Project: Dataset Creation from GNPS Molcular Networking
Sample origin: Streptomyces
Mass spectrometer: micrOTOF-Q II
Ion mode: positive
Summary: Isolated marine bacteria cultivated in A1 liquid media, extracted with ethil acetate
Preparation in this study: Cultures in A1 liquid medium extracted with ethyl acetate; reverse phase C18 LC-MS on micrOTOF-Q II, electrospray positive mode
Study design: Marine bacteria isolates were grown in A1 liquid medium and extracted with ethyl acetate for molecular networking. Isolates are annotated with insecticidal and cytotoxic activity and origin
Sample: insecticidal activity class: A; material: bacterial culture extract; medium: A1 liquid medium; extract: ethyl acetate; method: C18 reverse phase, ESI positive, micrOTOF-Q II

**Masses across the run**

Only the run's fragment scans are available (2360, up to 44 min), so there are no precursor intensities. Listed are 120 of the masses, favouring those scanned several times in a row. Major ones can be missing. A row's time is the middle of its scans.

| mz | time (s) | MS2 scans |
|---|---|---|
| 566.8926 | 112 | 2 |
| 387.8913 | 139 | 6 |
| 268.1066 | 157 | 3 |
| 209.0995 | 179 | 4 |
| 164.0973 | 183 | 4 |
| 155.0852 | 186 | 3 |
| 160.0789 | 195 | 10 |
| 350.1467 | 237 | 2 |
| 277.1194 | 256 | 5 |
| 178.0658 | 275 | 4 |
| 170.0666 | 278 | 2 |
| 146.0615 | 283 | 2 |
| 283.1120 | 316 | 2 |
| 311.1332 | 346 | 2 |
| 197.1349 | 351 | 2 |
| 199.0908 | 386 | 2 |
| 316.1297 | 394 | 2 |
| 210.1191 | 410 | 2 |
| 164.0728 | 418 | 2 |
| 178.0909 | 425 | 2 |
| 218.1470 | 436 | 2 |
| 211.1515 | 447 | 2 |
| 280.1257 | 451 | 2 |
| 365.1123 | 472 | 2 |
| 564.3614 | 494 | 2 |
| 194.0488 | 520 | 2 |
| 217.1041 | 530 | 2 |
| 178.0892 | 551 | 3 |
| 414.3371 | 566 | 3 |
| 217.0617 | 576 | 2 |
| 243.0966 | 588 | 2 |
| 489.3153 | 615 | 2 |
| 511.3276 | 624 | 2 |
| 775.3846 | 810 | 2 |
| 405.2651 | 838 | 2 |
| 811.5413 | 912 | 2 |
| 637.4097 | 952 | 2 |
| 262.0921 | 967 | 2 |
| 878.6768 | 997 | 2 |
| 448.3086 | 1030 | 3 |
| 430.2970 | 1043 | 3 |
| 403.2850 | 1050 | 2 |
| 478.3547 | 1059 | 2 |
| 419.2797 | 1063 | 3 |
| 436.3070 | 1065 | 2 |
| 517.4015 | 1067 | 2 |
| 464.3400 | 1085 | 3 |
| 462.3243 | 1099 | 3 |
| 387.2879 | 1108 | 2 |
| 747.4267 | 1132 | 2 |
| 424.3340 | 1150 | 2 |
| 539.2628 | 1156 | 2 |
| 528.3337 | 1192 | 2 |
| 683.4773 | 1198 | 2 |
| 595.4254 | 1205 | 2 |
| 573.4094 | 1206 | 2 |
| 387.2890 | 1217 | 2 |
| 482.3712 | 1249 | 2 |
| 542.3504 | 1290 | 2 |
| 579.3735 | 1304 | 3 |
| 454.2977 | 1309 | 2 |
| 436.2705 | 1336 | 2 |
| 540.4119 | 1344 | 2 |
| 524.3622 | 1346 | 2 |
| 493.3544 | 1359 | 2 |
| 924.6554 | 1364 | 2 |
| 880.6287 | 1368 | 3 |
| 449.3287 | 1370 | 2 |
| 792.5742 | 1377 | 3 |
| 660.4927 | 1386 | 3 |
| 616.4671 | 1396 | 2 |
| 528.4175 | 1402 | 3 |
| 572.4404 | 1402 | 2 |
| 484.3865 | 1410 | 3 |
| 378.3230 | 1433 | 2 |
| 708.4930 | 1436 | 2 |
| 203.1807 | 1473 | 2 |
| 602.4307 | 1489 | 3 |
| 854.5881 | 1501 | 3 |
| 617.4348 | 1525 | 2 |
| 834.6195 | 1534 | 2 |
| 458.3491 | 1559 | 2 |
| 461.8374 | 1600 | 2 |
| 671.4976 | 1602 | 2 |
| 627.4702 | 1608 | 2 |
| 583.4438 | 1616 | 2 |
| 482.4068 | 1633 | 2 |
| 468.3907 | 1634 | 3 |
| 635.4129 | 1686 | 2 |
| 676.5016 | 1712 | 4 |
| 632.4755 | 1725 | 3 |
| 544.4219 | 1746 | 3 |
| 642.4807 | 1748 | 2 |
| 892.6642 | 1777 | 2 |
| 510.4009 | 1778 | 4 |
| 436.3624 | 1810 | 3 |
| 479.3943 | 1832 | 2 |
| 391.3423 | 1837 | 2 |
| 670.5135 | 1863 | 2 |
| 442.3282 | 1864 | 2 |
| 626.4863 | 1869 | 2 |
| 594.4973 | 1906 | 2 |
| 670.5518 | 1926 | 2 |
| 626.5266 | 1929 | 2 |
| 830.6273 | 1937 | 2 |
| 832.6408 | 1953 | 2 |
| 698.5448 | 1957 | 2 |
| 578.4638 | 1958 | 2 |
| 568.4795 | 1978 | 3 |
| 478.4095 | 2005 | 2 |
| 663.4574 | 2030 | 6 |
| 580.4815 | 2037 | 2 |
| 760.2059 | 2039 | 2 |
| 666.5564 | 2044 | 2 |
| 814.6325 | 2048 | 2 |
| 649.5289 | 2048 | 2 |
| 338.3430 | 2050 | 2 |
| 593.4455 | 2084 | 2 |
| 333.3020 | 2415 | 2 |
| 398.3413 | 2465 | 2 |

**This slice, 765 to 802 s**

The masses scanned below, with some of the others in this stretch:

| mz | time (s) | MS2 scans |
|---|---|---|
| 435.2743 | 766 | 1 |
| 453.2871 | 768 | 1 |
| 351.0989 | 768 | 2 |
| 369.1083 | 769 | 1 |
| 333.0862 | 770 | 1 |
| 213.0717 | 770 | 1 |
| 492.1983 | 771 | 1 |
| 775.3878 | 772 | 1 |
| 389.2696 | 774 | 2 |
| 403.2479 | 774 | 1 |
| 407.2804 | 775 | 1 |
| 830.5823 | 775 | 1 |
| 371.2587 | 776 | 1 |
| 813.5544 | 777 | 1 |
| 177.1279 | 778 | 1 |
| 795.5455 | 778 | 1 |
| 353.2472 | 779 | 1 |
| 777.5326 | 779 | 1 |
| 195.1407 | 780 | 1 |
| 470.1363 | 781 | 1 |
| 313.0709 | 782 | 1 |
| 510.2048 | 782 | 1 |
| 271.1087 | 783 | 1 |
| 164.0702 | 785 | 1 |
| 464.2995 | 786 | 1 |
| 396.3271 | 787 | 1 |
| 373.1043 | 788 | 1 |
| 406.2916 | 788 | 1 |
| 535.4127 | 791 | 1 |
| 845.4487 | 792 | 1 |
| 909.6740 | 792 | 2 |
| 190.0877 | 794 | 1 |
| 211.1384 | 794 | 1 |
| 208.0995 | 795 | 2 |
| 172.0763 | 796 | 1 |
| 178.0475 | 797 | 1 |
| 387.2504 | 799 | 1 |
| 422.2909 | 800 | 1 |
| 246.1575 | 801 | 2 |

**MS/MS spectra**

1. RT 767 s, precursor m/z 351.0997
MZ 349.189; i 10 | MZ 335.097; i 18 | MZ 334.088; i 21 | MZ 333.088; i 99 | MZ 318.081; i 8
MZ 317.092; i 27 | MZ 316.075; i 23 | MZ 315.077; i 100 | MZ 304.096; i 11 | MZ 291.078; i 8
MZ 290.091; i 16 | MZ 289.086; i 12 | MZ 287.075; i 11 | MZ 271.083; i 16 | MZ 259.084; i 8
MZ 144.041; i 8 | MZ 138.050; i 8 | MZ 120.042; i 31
Neutral losses: H2O to 333.088, 2 H2O to 315.077. Best ion formula, uncertain: C19H15N2O5+. This ion alone may not settle the call.

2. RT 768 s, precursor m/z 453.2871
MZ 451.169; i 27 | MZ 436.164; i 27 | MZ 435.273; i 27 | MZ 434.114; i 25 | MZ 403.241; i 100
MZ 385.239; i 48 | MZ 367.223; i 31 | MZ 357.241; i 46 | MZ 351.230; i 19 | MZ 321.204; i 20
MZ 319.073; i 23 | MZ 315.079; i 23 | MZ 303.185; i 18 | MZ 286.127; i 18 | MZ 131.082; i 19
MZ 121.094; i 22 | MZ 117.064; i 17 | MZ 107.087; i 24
Neutral losses: H2O to 435.273. Assigned ions: 435.273 C25H39O6+, 385.239 C24H33O4+, 367.223 C24H31O3+, 357.241 C23H33O3+, 321.204 C19H29O4+, 107.087 C8H11+. Best ion formula, uncertain: C25H41O7+. Some main peaks are unassigned, so the spectrum may be mixed.

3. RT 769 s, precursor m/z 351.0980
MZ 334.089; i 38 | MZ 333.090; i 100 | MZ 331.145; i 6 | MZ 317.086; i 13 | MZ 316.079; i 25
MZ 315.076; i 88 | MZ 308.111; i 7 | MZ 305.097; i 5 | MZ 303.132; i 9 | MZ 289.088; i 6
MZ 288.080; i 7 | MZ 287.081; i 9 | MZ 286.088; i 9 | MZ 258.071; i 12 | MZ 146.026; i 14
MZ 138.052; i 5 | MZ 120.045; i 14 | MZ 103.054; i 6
Neutral losses: 2 H2O to 315.076. The ion is C19H15N2O5+. This ion alone may not settle the call.

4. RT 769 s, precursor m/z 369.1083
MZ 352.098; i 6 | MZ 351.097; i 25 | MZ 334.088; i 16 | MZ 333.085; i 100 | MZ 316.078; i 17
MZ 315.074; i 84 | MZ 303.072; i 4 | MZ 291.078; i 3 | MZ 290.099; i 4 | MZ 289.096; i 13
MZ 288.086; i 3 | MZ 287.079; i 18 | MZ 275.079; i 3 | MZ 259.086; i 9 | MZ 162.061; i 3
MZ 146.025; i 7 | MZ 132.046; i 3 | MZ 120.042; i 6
Assigned ions: 351.097 C19H15N2O5+, 333.085 C19H13N2O4+, 315.074 C19H11N2O3+. Ion C19H17N2O6+, likely [M+H]+ of C19H16N2O6; structure open.

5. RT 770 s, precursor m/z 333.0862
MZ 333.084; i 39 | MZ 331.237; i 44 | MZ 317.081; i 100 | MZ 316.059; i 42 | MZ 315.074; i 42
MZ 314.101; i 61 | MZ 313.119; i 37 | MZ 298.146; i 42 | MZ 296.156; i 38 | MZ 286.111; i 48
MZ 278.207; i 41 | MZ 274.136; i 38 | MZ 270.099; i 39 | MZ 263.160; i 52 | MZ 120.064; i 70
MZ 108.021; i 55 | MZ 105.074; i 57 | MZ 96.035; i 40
Neutral losses: NH3 to 316.059, H2O to 315.074. Best ion formula, uncertain: C19H13N2O4+. Possibly formed in the source. Some main peaks are unassigned, so the spectrum may be mixed.

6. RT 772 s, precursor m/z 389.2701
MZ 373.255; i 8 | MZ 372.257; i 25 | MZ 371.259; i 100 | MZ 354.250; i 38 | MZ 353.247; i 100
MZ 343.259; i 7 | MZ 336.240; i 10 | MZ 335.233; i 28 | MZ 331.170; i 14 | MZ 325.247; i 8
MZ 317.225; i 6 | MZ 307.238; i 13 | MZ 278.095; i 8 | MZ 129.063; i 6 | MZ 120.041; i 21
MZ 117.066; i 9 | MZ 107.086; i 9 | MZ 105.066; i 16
Neutral losses: H2O to 371.259, 2 H2O to 353.247, 3 H2O to 335.233. Assigned product ions: 371.259 C24H35O3+, 353.247 C24H33O2+. Ion C24H37O4+, likely [M+H]+ of C24H36O4; structure open.

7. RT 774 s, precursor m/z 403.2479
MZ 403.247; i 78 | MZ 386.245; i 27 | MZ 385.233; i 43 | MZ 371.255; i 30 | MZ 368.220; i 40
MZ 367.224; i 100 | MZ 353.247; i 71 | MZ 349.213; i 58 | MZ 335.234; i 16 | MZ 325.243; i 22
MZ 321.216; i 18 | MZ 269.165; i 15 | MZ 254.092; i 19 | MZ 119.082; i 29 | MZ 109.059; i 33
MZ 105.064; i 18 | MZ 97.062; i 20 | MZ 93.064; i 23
Neutral losses: H2O to 385.233, 2 H2O to 367.224, 3 H2O to 349.213. Small ions: 105.064 C3H9N2O2+.

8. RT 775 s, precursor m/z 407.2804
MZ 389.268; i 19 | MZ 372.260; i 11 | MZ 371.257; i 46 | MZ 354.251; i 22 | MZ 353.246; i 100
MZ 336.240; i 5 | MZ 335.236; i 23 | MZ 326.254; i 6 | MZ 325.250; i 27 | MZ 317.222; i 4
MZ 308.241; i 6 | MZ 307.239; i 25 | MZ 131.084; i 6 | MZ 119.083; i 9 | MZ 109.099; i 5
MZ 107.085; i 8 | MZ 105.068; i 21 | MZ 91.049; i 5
Fragments: 371.257 C24H35O3+, 353.246 C24H33O2+, 325.250 C23H33O+. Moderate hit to 3-alpha-7-beta-12-keto, C12(C)CCC(O)CC1CC(O)C1C2CC(=O)C2(C)C(C(C)CCC(=O)O)CCC12; C24H38O5 as [M+H]+. The formula is firmer than the structure.

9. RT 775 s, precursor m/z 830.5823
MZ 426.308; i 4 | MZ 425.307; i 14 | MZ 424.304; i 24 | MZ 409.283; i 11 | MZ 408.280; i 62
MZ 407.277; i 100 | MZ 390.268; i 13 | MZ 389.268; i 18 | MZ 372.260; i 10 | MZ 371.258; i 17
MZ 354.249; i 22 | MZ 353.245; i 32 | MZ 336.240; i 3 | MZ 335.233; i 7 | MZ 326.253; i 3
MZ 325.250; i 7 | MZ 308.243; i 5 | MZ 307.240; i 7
Appears at about the same time as scan 8, and together they fit one molecule, C24H38O5, as [M+H]+ there and [2M+NH4]+ here. [2M+NH4]+ of C24H38O5; best candidate, uncertain: 3-alpha-7-beta-12-keto, CC(CCC(=O)O)C1CCC2C3C(O)CC4CC(O)CCC4(C)C3CC(=O)C12C. This ion alone may not settle the call.

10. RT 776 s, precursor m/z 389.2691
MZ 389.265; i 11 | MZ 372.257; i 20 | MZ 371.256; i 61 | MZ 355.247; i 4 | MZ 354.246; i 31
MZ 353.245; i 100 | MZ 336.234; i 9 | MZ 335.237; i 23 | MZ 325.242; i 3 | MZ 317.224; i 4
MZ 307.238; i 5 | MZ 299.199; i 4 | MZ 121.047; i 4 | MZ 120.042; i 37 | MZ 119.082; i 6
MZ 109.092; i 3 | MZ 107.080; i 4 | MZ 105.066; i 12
Neutral losses: H2O to 371.256, 2 H2O to 353.245, 3 H2O to 335.237. Ion C24H37O4+, likely [M+H]+ of C24H36O4; structure open.

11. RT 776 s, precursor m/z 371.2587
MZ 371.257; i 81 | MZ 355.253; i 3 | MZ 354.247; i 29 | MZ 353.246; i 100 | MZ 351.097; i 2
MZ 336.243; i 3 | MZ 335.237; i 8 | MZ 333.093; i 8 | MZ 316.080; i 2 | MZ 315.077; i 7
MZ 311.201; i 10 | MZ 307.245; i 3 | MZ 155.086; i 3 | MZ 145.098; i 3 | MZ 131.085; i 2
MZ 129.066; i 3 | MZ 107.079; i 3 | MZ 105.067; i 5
Comes out with scan 8, and the two masses fit one molecule, C24H38O5, as [M+H]+ there and [M+H-2H2O]+ here. That would make the ion C24H35O3+.

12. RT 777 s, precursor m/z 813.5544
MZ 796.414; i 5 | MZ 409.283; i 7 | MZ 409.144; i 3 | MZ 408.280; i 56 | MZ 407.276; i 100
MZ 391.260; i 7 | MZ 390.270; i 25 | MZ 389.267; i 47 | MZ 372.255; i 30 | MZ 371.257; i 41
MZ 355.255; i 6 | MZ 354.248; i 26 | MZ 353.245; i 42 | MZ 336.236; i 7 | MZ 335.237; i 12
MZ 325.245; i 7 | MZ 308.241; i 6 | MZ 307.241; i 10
Appears at about the same time as scan 8, and the two masses fit one molecule, C24H38O5, as [M+H]+ there and [2M+H]+ here. So this ion is probably C48H77O10+.

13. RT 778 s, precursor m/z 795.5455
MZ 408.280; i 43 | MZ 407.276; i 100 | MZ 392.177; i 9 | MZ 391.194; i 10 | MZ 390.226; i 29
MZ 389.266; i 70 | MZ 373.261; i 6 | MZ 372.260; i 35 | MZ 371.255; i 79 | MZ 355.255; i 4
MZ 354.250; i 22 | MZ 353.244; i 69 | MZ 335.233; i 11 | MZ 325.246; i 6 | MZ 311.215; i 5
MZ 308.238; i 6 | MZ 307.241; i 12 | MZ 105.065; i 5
The ion is C48H75O9+. This ion alone may not settle the call.

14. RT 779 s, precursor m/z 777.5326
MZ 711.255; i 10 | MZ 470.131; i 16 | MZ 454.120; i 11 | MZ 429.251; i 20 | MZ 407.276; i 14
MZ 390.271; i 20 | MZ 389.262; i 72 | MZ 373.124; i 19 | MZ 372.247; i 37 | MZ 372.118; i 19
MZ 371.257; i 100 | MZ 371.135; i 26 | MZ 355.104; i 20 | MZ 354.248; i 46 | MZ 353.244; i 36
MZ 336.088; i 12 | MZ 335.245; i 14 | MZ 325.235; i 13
Not annotated.

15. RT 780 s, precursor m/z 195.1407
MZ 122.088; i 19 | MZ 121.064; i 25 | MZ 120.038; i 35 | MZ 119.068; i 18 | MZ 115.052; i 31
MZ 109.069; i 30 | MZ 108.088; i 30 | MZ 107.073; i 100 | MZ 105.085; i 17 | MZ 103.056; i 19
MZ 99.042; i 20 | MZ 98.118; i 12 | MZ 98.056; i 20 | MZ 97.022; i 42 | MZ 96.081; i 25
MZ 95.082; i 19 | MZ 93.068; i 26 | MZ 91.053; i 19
No confident match or formula.

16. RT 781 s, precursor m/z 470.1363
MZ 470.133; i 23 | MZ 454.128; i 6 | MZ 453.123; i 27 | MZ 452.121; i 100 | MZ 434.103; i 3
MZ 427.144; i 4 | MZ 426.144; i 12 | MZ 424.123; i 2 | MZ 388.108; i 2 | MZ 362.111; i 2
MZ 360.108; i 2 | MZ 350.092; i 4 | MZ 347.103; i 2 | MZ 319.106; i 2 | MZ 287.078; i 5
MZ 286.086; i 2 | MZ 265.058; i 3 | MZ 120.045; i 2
Neutral losses: H2O to 452.121, CO2 to 426.144.

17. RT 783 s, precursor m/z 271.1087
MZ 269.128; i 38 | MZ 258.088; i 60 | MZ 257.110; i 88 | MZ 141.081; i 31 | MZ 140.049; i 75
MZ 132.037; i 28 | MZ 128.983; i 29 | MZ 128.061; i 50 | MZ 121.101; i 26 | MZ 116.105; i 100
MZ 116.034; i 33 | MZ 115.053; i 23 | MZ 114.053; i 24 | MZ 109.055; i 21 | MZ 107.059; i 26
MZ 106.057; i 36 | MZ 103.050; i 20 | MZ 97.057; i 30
Neutral losses: C6H10O5 to 109.055.

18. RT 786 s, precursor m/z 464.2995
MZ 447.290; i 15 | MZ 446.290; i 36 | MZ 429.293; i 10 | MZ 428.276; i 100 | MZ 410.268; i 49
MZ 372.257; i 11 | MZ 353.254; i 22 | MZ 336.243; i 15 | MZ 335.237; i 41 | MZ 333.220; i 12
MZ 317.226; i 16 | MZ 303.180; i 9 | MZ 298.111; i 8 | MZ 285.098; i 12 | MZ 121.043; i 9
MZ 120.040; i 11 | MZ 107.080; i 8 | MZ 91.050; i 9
Neutral losses: 2 H2O to 428.276. Small ions: 107.080 C3H11N2O2+. Ranked ion formulas (unconfirmed): C25H42N3O3S+, score 0.08.

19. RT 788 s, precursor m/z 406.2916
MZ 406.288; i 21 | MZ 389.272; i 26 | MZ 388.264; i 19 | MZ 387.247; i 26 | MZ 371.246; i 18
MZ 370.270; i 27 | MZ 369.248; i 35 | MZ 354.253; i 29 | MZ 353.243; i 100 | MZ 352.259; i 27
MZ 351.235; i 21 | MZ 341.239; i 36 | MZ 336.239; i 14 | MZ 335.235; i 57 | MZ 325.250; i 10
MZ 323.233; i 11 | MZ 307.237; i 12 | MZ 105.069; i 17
Neutral losses: 2 H2O to 370.270, 3 H2O to 352.259.

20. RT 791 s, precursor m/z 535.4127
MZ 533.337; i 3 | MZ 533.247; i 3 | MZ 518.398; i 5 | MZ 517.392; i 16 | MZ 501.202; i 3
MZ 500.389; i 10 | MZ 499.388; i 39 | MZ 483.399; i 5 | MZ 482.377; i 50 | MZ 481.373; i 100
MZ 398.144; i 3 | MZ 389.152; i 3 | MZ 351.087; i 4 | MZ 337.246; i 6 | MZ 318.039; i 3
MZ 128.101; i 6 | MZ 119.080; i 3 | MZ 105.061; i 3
Fragment formulas: 517.392 C31H53N2O4+, 499.388 C31H51N2O3+, 482.377 C28H52NO5+, 481.373 C31H49N2O2+, 337.246 C19H33N2O3+. Ion C31H55N2O5+, likely [M+H]+ of C31H54N2O5; structure open. Likely class: Steroids and steroid derivatives.
Structure candidates for C31H54N2O5 [M+H]+, most likely first:
N-acetyl-cadaverine-CA, CC(=O)NCCCCCNC(=O)CCC(C)C1CCC2C3C(O)CC4CC(O)CCC4(C)C3CC(O)C12C (in silico) 10%
CC(=O)NCCCCCNC(=O)CCC(C)C1CCC2C3C(O)C(O)C4CC(O)CCC4(C)C3CCC12C (in silico) 4%
not listed 86%

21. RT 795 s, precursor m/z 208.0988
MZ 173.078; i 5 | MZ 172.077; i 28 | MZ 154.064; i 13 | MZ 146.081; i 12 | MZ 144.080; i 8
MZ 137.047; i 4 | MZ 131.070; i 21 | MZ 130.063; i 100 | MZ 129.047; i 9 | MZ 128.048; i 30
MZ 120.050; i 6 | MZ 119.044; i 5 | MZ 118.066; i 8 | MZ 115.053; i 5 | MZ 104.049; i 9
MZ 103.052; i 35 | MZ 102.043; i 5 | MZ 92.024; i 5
Neutral losses: 2 H2O to 172.077, 3 H2O to 154.064. Best ion formula, uncertain: C11H14NO3+. This ion alone may not settle the call.

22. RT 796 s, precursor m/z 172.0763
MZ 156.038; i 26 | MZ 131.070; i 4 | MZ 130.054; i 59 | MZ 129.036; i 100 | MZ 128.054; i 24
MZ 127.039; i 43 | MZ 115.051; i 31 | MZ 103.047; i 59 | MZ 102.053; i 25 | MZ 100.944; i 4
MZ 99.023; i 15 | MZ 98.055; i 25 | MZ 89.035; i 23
The ion is C11H10NO+. This ion alone may not settle the call. Some main peaks are unassigned, so the spectrum may be mixed.

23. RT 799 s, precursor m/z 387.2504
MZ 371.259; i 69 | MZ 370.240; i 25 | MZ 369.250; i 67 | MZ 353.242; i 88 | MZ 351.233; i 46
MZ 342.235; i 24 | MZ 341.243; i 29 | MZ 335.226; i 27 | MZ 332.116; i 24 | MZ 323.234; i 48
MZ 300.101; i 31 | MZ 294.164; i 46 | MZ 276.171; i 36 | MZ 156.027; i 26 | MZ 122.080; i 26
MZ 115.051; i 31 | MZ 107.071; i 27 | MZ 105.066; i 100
Neutral losses: CH2O2 to 341.243. Small ions: 122.080 C4H12NO3+.

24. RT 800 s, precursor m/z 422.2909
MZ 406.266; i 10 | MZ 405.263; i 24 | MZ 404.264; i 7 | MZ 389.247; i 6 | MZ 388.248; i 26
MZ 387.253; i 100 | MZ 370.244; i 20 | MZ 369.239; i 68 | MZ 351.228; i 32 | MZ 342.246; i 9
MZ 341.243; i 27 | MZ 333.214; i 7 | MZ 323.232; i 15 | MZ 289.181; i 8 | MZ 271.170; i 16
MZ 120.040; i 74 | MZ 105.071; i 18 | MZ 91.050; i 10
Assigned product ions: 387.253 C24H35O4+, 369.239 C24H33O3+, 351.228 C24H31O2+. The ion is C24H40NO5+.

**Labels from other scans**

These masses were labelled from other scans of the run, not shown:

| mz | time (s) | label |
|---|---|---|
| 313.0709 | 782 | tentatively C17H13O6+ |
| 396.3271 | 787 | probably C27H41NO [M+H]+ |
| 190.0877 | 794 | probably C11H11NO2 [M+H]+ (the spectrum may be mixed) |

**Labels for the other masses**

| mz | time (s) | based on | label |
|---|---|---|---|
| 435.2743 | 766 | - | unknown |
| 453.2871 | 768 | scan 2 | tentatively C25H41O7+ (the spectrum may be mixed) |
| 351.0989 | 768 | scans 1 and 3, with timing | probably [M+H-H2O]+ of the molecule that gives 369.1083 (C19H16N2O6) |
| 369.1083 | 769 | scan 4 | probably C19H16N2O6 [M+H]+ |
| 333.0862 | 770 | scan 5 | tentatively C19H13N2O4+ (the spectrum may be mixed) |
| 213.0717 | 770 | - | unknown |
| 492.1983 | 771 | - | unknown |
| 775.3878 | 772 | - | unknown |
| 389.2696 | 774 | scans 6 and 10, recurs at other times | probably C24H36O4 [M+H]+ (perhaps background, or a peak's tail) |
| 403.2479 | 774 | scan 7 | unknown |
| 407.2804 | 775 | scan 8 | tentatively 3-alpha-7-beta-12-keto or an isomer, C24H38O5 [M+H]+ |
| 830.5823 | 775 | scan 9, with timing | probably [2M+NH4]+ of the molecule that gives 407.2804 (tentatively 3-alpha-7-beta-12-keto or an isomer) |
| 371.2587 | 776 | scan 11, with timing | probably [M+H-2H2O]+ of the molecule that gives 407.2804 (tentatively 3-alpha-7-beta-12-keto or an isomer) |
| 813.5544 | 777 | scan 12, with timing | probably [2M+H]+ of the molecule that gives 407.2804 (tentatively 3-alpha-7-beta-12-keto or an isomer) |
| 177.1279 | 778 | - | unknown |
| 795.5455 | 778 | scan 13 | probably C48H75O9+ |
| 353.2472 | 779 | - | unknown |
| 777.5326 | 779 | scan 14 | unknown |
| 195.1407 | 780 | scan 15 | unknown |
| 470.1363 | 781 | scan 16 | unknown |
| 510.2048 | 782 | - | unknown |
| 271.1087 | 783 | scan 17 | unknown |
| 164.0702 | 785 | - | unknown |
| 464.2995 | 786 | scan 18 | unknown |
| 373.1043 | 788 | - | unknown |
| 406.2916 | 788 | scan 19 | unknown |
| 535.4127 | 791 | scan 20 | probably C31H54N2O5 [M+H]+ |
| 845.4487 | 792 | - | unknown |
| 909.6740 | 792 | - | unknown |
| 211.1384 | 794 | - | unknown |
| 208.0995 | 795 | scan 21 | tentatively C11H14NO3+ |
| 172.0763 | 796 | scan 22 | probably C11H10NO+ (the spectrum may be mixed) |
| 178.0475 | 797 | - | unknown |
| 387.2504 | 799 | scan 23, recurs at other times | unknown (perhaps background, or a peak's tail) |
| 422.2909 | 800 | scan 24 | C24H40NO5+ |
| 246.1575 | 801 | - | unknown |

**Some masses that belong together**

- At 769 s, 2 masses probably come from one molecule, C19H16N2O6: 369.1083 [M+H]+ and 351.0989 [M+H-H2O]+.
- At 775 s, 4 masses probably come from one molecule, tentatively 3-alpha-7-beta-12-keto or an isomer (C24H38O5): 407.2804 [M+H]+, 371.2587 [M+H-2H2O]+, 813.5544 [2M+H]+ and 830.5823 [2M+NH4]+.